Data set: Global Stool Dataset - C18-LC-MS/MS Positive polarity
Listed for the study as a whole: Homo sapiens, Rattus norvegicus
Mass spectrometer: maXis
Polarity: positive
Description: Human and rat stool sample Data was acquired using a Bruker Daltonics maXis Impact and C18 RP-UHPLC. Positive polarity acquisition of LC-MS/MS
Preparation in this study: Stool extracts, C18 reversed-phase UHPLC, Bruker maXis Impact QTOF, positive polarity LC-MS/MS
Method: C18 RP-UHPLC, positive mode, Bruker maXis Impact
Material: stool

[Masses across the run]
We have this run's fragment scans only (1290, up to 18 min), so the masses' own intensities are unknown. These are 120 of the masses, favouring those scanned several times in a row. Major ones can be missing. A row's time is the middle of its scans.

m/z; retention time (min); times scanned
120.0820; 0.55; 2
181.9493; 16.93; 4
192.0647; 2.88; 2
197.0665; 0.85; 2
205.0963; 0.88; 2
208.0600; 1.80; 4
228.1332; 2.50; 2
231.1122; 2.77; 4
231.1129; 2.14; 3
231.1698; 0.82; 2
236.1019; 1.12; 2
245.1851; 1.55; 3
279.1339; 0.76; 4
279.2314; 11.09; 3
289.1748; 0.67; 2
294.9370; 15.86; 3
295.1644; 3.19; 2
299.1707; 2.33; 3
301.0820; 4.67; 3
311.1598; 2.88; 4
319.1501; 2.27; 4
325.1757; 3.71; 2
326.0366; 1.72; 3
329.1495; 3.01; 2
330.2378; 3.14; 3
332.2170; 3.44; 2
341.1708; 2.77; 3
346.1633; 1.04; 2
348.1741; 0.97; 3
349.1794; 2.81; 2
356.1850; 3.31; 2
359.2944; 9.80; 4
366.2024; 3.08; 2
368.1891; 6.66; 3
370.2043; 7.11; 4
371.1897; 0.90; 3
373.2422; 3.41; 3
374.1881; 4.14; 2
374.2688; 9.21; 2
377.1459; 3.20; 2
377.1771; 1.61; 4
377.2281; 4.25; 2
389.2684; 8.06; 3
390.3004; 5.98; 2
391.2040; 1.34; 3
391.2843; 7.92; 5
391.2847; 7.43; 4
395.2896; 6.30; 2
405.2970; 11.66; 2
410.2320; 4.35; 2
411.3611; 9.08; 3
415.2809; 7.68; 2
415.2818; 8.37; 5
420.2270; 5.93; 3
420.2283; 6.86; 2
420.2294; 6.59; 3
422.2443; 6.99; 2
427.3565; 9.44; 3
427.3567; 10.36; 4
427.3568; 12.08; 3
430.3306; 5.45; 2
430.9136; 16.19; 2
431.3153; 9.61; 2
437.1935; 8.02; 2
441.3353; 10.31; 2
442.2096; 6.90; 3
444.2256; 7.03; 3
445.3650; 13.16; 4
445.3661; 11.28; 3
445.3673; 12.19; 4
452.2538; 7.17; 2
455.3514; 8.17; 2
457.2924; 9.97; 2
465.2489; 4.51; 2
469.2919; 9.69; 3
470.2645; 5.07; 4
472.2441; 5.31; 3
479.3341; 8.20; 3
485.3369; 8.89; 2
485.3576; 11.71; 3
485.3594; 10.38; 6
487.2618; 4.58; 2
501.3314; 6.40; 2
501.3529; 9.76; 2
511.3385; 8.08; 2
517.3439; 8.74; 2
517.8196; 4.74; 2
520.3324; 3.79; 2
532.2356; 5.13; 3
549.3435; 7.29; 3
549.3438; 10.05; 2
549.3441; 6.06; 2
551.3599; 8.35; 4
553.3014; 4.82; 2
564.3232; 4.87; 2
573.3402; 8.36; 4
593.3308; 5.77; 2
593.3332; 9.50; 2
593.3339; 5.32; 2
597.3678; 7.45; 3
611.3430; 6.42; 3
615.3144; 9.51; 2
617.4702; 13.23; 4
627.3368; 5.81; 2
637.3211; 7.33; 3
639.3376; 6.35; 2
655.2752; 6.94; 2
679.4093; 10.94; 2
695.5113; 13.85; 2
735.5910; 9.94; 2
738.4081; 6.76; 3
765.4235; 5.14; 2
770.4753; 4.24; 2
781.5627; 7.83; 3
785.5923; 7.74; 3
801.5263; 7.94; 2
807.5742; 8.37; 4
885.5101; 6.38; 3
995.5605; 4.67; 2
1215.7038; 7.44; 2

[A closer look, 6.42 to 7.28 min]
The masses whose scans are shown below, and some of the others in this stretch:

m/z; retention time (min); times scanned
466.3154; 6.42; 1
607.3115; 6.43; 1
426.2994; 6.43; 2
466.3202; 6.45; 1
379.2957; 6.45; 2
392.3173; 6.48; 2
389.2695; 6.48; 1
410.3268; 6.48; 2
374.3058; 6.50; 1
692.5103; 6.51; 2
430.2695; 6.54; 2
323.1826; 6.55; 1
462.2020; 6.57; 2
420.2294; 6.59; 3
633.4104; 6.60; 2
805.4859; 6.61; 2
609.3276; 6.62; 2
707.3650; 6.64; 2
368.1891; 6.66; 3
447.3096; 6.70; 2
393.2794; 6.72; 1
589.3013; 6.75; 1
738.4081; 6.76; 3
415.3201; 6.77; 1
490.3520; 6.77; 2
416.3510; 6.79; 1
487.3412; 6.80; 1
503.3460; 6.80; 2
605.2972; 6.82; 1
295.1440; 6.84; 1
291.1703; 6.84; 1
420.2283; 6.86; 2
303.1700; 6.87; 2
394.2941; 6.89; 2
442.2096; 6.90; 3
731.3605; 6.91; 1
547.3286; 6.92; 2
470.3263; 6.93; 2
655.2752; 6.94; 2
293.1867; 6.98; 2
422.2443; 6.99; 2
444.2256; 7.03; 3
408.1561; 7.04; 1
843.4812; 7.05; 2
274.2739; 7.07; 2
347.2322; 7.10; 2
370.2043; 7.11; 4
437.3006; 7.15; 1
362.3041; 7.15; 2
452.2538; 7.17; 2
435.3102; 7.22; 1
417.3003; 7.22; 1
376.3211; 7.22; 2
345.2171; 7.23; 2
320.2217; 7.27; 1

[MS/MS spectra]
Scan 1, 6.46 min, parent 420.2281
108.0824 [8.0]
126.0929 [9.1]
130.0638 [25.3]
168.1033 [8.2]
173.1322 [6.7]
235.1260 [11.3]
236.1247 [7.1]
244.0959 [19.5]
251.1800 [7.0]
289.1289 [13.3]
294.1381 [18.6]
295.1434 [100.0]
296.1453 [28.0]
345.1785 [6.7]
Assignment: Ion formula probably C25H30N3O3+.
Peak assignments: 295.1434 C18H19N2O2+; 294.1381 C23H18+•; 251.1800 C19H23+; 244.0959 C14H14NO3+; 173.1322 C13H17+; 130.0638 C9H8N+

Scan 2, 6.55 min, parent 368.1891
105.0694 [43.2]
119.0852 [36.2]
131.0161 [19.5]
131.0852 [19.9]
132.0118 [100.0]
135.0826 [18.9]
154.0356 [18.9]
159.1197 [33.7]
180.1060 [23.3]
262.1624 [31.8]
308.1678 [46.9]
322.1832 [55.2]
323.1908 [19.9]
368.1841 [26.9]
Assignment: Ion formula probably C19H30NO4S+.
Peak assignments: 368.1841 C19H30NO4S+ precursor; 323.1908 C18H29NO2S+•; 322.1832 C18H28NO2S+ loss of CH2O2; 308.1678 C17H26NO2S+ loss of C2H4O2; 262.1624 C16H24NS+; 180.1060 C7H18NO2S+; 159.1197 C9H19S+; 135.0826 C6H15OS+; 132.0118 C4H6NO2S+; 131.0852 C10H11+; 131.0161 C5H7O2S+; 119.0852 C9H11+; 105.0694 C8H9+

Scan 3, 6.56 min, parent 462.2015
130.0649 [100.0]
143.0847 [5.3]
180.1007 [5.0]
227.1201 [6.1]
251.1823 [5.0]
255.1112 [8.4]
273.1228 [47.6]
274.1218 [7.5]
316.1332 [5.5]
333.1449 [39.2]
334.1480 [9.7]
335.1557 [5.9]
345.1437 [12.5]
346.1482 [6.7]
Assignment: Composition C26H28N3O5+; not identified further.
Peak assignments: 345.1437 C18H21N2O5+; 335.1557 C24H19N2+; 333.1449 C17H21N2O5+; 316.1332 C21H18NO2+; 274.1218 C19H16NO+; 273.1228 C15H17N2O3+; 255.1112 C15H15N2O2+; 180.1007 C10H14NO2+; 143.0847 C11H11+; 130.0649 C9H8N+

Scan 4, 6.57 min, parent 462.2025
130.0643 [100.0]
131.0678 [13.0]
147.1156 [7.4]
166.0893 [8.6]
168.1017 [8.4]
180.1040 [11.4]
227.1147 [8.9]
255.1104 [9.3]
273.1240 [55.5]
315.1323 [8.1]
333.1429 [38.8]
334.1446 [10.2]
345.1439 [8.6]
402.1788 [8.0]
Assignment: Ion formula probably C26H28N3O5+.
Peak assignments: 402.1788 C24H24N3O3+ loss of C2H4O2; 345.1439 C18H21N2O5+; 333.1429 C17H21N2O5+; 315.1323 C17H19N2O4+; 273.1240 C15H17N2O3+; 255.1104 C15H15N2O2+; 168.1017 C9H14NO2+; 147.1156 C11H15+; 130.0643 C9H8N+

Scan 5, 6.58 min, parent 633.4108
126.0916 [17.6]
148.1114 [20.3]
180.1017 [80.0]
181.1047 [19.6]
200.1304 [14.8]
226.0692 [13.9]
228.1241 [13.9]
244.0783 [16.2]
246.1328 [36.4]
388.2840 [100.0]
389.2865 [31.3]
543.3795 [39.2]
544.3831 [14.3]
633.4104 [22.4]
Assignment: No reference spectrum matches. Formula: undetermined. Low-mass fragments fit 148.1114 C10H14N+, 126.0916 C7H12NO+.

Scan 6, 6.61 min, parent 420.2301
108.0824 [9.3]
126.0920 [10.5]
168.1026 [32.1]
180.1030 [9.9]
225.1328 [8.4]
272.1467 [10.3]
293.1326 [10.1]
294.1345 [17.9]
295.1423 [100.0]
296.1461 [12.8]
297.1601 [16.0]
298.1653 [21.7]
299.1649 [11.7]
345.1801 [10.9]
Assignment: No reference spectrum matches. Formula: undetermined. Low-mass fragments fit 168.1026 C9H14NO2+, 126.0920 C7H12NO+.

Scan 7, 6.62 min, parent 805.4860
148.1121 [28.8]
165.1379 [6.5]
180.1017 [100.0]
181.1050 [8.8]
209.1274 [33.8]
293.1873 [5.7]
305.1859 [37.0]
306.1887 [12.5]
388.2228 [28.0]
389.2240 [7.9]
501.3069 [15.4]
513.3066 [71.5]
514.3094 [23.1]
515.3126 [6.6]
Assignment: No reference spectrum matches. Formula: undetermined. Low-mass fragments fit 165.1379 C10H17N2+, 148.1121 C10H14N+.

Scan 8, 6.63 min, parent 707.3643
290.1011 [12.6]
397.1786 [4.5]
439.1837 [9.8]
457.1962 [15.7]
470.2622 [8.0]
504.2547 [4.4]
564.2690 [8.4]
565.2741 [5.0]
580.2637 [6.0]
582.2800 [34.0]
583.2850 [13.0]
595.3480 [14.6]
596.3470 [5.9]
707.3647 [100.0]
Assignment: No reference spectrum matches. Formula candidates: C38H51N4O9+ 0.13.

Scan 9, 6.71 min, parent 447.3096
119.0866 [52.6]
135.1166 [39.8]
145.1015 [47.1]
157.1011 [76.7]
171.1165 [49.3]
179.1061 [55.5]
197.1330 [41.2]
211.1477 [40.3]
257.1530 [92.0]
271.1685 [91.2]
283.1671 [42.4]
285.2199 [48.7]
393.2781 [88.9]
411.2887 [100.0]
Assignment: Ion formula probably C27H43O5+. Likely class: Steroids and steroid derivatives.
Peak assignments: 411.2887 C27H39O3+ loss of 2 H2O; 393.2781 C27H37O2+ loss of 3 H2O; 285.2199 C20H29O+; 271.1685 C18H23O2+; 257.1530 C17H21O2+; 211.1477 C16H19+; 197.1330 C15H17+; 179.1061 C11H15O2+; 171.1165 C13H15+; 157.1011 C12H13+; 145.1015 C11H13+; 135.1166 C10H15+

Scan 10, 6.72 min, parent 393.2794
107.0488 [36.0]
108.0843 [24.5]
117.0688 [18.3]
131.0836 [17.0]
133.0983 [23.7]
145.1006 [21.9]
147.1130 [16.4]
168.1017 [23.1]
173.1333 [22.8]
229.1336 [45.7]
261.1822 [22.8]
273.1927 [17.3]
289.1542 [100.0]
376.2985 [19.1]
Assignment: Ion formula probably C27H37O2+. May be an in-source fragment. Some main peaks are unassigned, so the spectrum may be mixed.

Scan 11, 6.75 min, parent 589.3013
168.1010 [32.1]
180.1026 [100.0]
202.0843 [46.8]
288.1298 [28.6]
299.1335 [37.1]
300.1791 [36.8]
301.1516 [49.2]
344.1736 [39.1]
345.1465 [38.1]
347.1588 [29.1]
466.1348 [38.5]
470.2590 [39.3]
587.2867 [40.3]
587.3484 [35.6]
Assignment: C33H41N4O6+; most likely C33H40N4O6 as [M+H]+. No structure assigned. Likely class: Tetrapyrroles and derivatives. This scan alone may not settle the call.
Peak assignments: 347.1588 C18H23N2O5+; 345.1465 C23H21O3+; 344.1736 C22H22N3O+; 300.1791 C15H26NO5+; 299.1335 C12H19N4O5+; 288.1298 C12H20N2O6+•; 180.1026 C10H14NO2+; 168.1010 C9H14NO2+
Chance of each structure for C33H40N4O6 [M+H]+: 33% C=CC1=C(C)C(CC2=NC(=Cc3[nH]c(CC4NC(=O)C(C)=C4CC)c(C)c3CCC(=O)O)C(CCC(=O)O)=C2C)NC1=O; 67% not listed

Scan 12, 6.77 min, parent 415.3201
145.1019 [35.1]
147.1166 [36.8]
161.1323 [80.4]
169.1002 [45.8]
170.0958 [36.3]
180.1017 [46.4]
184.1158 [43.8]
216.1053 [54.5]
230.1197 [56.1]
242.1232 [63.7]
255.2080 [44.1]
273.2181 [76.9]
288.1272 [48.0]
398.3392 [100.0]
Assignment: Ion formula probably C27H43O3+. Some main peaks are unassigned, so the spectrum may be mixed.

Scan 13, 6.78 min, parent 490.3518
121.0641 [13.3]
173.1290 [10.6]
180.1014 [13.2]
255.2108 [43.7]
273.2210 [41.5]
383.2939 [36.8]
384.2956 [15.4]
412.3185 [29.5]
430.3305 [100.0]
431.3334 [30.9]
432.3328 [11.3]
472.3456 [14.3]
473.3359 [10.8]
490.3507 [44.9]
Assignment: C29H48NO5+; most likely C29H47NO5 as [M+H]+. No structure assigned. Likely class: Steroids and steroid derivatives.
Peak assignments: 490.3507 C29H48NO5+ precursor; 430.3305 C27H44NO3+ loss of C2H4O2; 412.3185 C27H42NO2+ loss of C2H6O3; 383.2939 C26H39O2+; 273.2210 C19H29O+; 255.2108 C19H27+; 180.1014 C10H14NO2+; 121.0641 C8H9O+
Chance of each structure for C29H47NO5 [M+H]+: 15% CC(=O)OC1CC(CO)CNC12OC1CC3C4CCC5CC(O)CCC5(C)C4CCC3(C)C1C2C (in silico); 3% CC(=O)OC1CCC2(C)C(CCC3C2CCC2(C)C3CC3OC4(NCC(CO)CC4O)C(C)C32)C1 (in silico); 82% not listed

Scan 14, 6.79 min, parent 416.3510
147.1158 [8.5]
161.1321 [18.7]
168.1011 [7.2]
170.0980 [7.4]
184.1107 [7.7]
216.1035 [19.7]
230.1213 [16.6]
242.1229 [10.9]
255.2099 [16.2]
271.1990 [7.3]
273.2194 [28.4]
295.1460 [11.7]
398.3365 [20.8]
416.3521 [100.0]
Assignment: [M+H]+ of C27H45NO2; best candidate, uncertain: Tomatidine, CC1CCC2(NC1)OC1CC3C4CCC5CC(O)CCC5(C)C4CCC3(C)C1C2C.

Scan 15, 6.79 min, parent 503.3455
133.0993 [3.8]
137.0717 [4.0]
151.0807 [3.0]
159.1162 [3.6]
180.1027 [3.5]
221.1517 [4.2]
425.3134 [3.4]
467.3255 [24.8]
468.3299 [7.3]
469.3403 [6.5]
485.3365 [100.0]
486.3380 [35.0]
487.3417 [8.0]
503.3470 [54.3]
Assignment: Ion formula probably C29H47N2O5+. This scan alone may not settle the call.
Peak assignments: 503.3470 C29H47N2O5+ precursor; 485.3365 C29H45N2O4+ loss of H2O; 467.3255 C29H43N2O3+ loss of 2 H2O; 221.1517 C14H21O2+

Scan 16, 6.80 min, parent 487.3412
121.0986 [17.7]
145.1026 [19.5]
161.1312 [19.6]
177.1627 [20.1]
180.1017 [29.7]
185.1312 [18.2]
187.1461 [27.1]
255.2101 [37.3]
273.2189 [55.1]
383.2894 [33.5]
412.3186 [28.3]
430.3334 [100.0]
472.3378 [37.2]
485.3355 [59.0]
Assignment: Ion formula probably C30H47O5+. Some main peaks are unassigned, so the spectrum may be mixed.

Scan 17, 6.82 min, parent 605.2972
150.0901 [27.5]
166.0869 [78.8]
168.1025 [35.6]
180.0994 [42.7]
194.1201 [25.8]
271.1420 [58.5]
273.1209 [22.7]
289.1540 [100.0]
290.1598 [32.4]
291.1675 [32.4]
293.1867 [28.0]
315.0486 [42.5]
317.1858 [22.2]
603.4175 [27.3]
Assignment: Ion formula probably C33H41N4O7+.
Peak assignments: 317.1858 C18H25N2O3+; 293.1867 C16H25N2O3+; 289.1540 C16H21N2O3+; 273.1209 C15H17N2O3+; 271.1420 C16H19N2O2+; 168.1025 C9H14NO2+; 166.0869 C9H12NO2+; 150.0901 C9H12NO+

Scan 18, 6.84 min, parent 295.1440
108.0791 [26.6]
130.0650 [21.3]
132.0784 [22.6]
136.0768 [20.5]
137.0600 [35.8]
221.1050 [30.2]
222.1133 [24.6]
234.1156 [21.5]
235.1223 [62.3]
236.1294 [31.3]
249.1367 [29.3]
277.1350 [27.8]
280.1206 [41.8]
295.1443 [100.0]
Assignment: Ion formula probably C18H19N2O2+.

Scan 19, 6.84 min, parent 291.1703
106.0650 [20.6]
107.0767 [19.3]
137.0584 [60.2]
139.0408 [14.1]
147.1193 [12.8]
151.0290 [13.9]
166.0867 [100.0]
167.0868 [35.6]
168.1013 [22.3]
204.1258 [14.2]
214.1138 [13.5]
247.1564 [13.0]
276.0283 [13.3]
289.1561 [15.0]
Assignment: Ion formula probably C16H23N2O3+.

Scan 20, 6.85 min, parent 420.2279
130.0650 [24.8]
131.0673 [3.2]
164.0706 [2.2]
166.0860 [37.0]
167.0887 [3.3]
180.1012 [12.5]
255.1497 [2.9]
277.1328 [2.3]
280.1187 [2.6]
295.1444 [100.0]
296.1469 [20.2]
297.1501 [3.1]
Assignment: Ion formula probably C25H30N3O3+.
Peak assignments: 295.1444 C18H19N2O2+; 180.1012 C10H14NO2+; 166.0860 C9H12NO2+; 130.0650 C9H8N+

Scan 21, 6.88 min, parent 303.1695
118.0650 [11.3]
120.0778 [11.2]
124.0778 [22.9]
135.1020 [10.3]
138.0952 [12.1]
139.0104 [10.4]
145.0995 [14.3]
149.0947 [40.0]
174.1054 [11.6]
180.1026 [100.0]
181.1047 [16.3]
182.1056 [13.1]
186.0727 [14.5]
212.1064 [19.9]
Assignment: [M+H]+ of C17H22N2O3; a weak lead is CCC1=C(C)C(=O)NC1=Cc1[nH]c(C)c(CCC(=O)O)c1C or something close to it. This scan alone may not settle the call.
Peak assignments: 212.1064 C14H14NO+ loss of C3H9NO2; 180.1026 C10H14NO2+; 149.0947 C10H13O+; 135.1020 C6H15O3+; 118.0650 C8H8N+
Chance of each structure for C17H22N2O3 [M+H]+: 18% CCC1=C(C)C(=O)NC1=Cc1[nH]c(C)c(CCC(=O)O)c1C; 4% CCC1=C(CC)C(=Cc2[nH]cc(CCC(=O)O)c2C)NC1=O; 3% CCC1=C(C)C(=O)NC1=Cc1cc(C)c(CCCC(=O)O)[nH]1; 75% not listed

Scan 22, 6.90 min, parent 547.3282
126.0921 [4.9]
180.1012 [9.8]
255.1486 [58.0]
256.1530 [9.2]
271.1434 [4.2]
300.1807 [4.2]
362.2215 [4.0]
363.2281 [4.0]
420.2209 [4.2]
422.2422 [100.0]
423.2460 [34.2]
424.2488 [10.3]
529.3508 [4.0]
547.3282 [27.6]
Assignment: C32H43N4O4+; most likely C32H42N4O4 as [M+H]+. No structure assigned. Likely class: Tetrapyrroles and derivatives.
Peak assignments: 547.3282 C32H43N4O4+ precursor; 422.2422 C25H32N3O3+; 363.2281 C20H31N2O4+; 271.1434 C16H19N2O2+; 255.1486 C16H19N2O+; 180.1012 C10H14NO2+; 126.0921 C7H12NO+

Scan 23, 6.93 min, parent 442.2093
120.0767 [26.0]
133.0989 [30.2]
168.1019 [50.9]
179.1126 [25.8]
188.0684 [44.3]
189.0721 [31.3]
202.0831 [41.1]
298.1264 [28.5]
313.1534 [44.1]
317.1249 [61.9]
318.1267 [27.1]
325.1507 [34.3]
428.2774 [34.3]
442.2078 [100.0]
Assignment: Ion formula probably C25H29N3NaO3+. This scan alone may not settle the call.
Peak assignments: 442.2078 C25H29N3NaO3+ precursor; 325.1507 C17H22N2NaO3+; 317.1249 C18H18N2NaO2+; 298.1264 C15H19N2NaO3+•; 202.0831 C10H13NNaO2+; 188.0684 C9H11NNaO2+; 168.1019 C9H14NO2+; 120.0767 C3H10N3O2+

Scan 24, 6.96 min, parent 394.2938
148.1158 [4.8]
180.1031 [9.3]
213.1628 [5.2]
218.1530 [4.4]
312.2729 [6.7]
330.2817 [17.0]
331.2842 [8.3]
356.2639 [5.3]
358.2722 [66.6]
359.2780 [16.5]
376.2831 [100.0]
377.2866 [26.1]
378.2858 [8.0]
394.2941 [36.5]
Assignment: Composition C23H40NO4+; not identified further.
Peak assignments: 394.2941 C23H40NO4+ precursor; 376.2831 C23H38NO3+ loss of H2O; 358.2722 C23H36NO2+ loss of 2 H2O; 218.1530 C14H20NO+; 213.1628 C16H21+

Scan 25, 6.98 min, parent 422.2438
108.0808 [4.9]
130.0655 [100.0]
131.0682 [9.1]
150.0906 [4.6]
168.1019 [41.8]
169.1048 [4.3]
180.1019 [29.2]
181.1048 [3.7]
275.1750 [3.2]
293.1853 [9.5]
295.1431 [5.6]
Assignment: C25H32N3O3+; most likely C25H31N3O3 as [M+H]+. No structure assigned.
Peak assignments: 295.1431 C18H19N2O2+; 293.1853 C16H25N2O3+; 180.1019 C10H14NO2+; 168.1019 C9H14NO2+; 150.0906 C9H12NO+; 130.0655 C9H8N+; 108.0808 C7H10N+

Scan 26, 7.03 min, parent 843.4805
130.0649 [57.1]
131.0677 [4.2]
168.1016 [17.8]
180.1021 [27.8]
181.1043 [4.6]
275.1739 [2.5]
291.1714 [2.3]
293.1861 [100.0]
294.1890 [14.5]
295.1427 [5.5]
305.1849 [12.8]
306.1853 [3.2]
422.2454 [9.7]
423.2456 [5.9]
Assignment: Elutes with scan 25, and together they fit one molecule, C25H31N3O3, as [M+H]+ there and [2M+H]+ here. So this ion is probably C50H63N6O6+.
Peak assignments: 423.2456 C22H35N2O6+; 305.1849 C17H25N2O3+; 295.1427 C18H19N2O2+; 293.1861 C16H25N2O3+; 180.1021 C10H14NO2+; 168.1016 C9H14NO2+; 130.0649 C9H8N+

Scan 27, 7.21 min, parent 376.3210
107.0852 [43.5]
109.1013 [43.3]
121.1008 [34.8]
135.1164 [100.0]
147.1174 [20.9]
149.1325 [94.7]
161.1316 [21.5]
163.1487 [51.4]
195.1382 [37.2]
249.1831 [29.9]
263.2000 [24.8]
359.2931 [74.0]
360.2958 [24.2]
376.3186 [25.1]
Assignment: Composition C24H42NO2+; not identified further. Likely class: Steroids and steroid derivatives.
Peak assignments: 376.3186 C24H42NO2+ precursor; 359.2931 C24H39O2+ loss of NH3; 263.2000 C17H27O2+; 249.1831 C16H25O2+; 195.1382 C12H19O2+; 163.1487 C12H19+; 161.1316 C12H17+; 149.1325 C11H17+; 147.1174 C11H15+; 135.1164 C10H15+; 121.1008 C9H13+; 109.1013 C8H13+; 107.0852 C8H11+

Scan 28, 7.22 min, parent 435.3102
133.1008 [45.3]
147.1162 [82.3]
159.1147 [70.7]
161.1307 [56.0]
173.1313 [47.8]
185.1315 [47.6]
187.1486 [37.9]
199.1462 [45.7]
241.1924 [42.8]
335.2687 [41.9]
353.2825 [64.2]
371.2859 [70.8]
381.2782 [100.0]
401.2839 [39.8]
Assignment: Ion formula probably C26H43O5+.

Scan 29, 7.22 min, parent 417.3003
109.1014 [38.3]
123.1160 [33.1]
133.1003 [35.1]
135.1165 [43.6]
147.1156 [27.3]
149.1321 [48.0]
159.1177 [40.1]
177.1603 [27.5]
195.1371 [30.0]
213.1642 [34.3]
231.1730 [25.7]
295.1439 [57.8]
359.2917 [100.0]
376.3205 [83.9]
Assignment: Ion formula probably C26H41O4+.
Peak assignments: 359.2917 C24H39O2+ loss of C2H2O2; 231.1730 C16H23O+; 213.1642 C16H21+; 195.1371 C12H19O2+; 159.1177 C12H15+; 149.1321 C11H17+; 147.1156 C11H15+; 135.1165 C10H15+; 133.1003 C10H13+; 123.1160 C9H15+; 109.1014 C8H13+

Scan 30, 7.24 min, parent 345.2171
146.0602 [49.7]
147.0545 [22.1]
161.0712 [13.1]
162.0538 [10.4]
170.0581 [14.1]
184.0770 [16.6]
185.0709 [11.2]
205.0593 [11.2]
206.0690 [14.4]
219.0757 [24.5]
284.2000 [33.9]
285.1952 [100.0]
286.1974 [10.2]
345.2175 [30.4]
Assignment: C20H29N2O3+; most likely C20H28N2O3 as [M+H]+. No structure assigned.
Peak assignments: 345.2175 C20H29N2O3+ precursor; 285.1952 C18H25N2O+ loss of C2H4O2; 284.2000 C19H26NO+ loss of CH3NO2; 219.0757 C11H11N2O3+; 206.0690 C10H10N2O3+•; 205.0593 C10H9N2O3+; 185.0709 C11H9N2O+; 162.0538 C9H8NO2+; 161.0712 C9H9N2O+; 147.0545 C8H7N2O+; 146.0602 C9H8NO+

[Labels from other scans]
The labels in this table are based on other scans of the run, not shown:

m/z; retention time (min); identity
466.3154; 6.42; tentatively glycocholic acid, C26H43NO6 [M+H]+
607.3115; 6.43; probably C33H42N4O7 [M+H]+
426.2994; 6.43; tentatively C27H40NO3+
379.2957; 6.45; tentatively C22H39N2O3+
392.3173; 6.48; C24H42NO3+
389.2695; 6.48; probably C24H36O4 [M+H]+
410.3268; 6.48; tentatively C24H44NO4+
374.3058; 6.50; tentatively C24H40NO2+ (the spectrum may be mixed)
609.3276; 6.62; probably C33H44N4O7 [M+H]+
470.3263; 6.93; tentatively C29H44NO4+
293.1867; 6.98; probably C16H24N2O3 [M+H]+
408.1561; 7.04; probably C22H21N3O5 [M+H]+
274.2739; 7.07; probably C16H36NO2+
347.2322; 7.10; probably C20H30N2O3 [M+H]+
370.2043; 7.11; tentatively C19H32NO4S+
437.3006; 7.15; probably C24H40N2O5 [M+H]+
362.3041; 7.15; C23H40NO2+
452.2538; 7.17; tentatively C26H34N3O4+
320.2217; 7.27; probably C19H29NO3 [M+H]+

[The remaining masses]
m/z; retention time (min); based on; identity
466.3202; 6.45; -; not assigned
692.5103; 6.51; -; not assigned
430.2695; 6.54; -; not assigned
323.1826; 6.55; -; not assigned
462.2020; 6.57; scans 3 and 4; C26H28N3O5+
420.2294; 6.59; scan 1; tentatively C25H30N3O3+
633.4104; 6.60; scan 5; not assigned
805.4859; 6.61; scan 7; not assigned
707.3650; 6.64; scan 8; not assigned
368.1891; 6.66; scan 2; tentatively C19H30NO4S+
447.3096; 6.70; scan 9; tentatively C27H43O5+
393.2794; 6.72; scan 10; tentatively C27H37O2+ (the spectrum may be mixed)
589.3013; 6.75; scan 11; probably C33H40N4O6 [M+H]+
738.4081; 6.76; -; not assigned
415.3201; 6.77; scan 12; tentatively C27H43O3+ (the spectrum may be mixed)
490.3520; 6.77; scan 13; probably C29H47NO5 [M+H]+
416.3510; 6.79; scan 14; tentatively Tomatidine, C27H45NO2 [M+H]+
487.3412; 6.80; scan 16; tentatively C30H47O5+ (the spectrum may be mixed)
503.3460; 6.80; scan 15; tentatively C29H47N2O5+
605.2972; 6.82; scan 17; tentatively C33H41N4O7+
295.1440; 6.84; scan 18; tentatively C18H19N2O2+
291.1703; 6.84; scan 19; tentatively C16H23N2O3+
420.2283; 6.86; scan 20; tentatively C25H30N3O3+
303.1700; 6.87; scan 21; tentatively CCC1=C(C)C(=O)NC1=Cc1[nH]c(C)c(CCC(=O)O)c1C or an isomer, C17H22N2O3 [M+H]+
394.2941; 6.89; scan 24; C23H40NO4+
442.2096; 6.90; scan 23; tentatively C25H29N3NaO3+
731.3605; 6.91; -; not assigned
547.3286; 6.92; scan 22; probably C32H42N4O4 [M+H]+
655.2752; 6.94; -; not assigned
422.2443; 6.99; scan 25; probably C25H31N3O3 [M+H]+
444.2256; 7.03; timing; probably [M+Na]+ of the molecule that gives 422.2443 (C25H31N3O3)
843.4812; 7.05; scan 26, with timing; probably [2M+H]+ of the molecule that gives 422.2443 (C25H31N3O3)
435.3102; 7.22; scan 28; tentatively C26H43O5+
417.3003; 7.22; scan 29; tentatively C26H41O4+
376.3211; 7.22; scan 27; C24H42NO2+
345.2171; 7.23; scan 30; probably C20H28N2O3 [M+H]+

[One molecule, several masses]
- At 6.99 min, 3 masses probably come from one molecule, C25H31N3O3: 422.2443 [M+H]+, 444.2256 [M+Na]+ and 843.4812 [2M+H]+.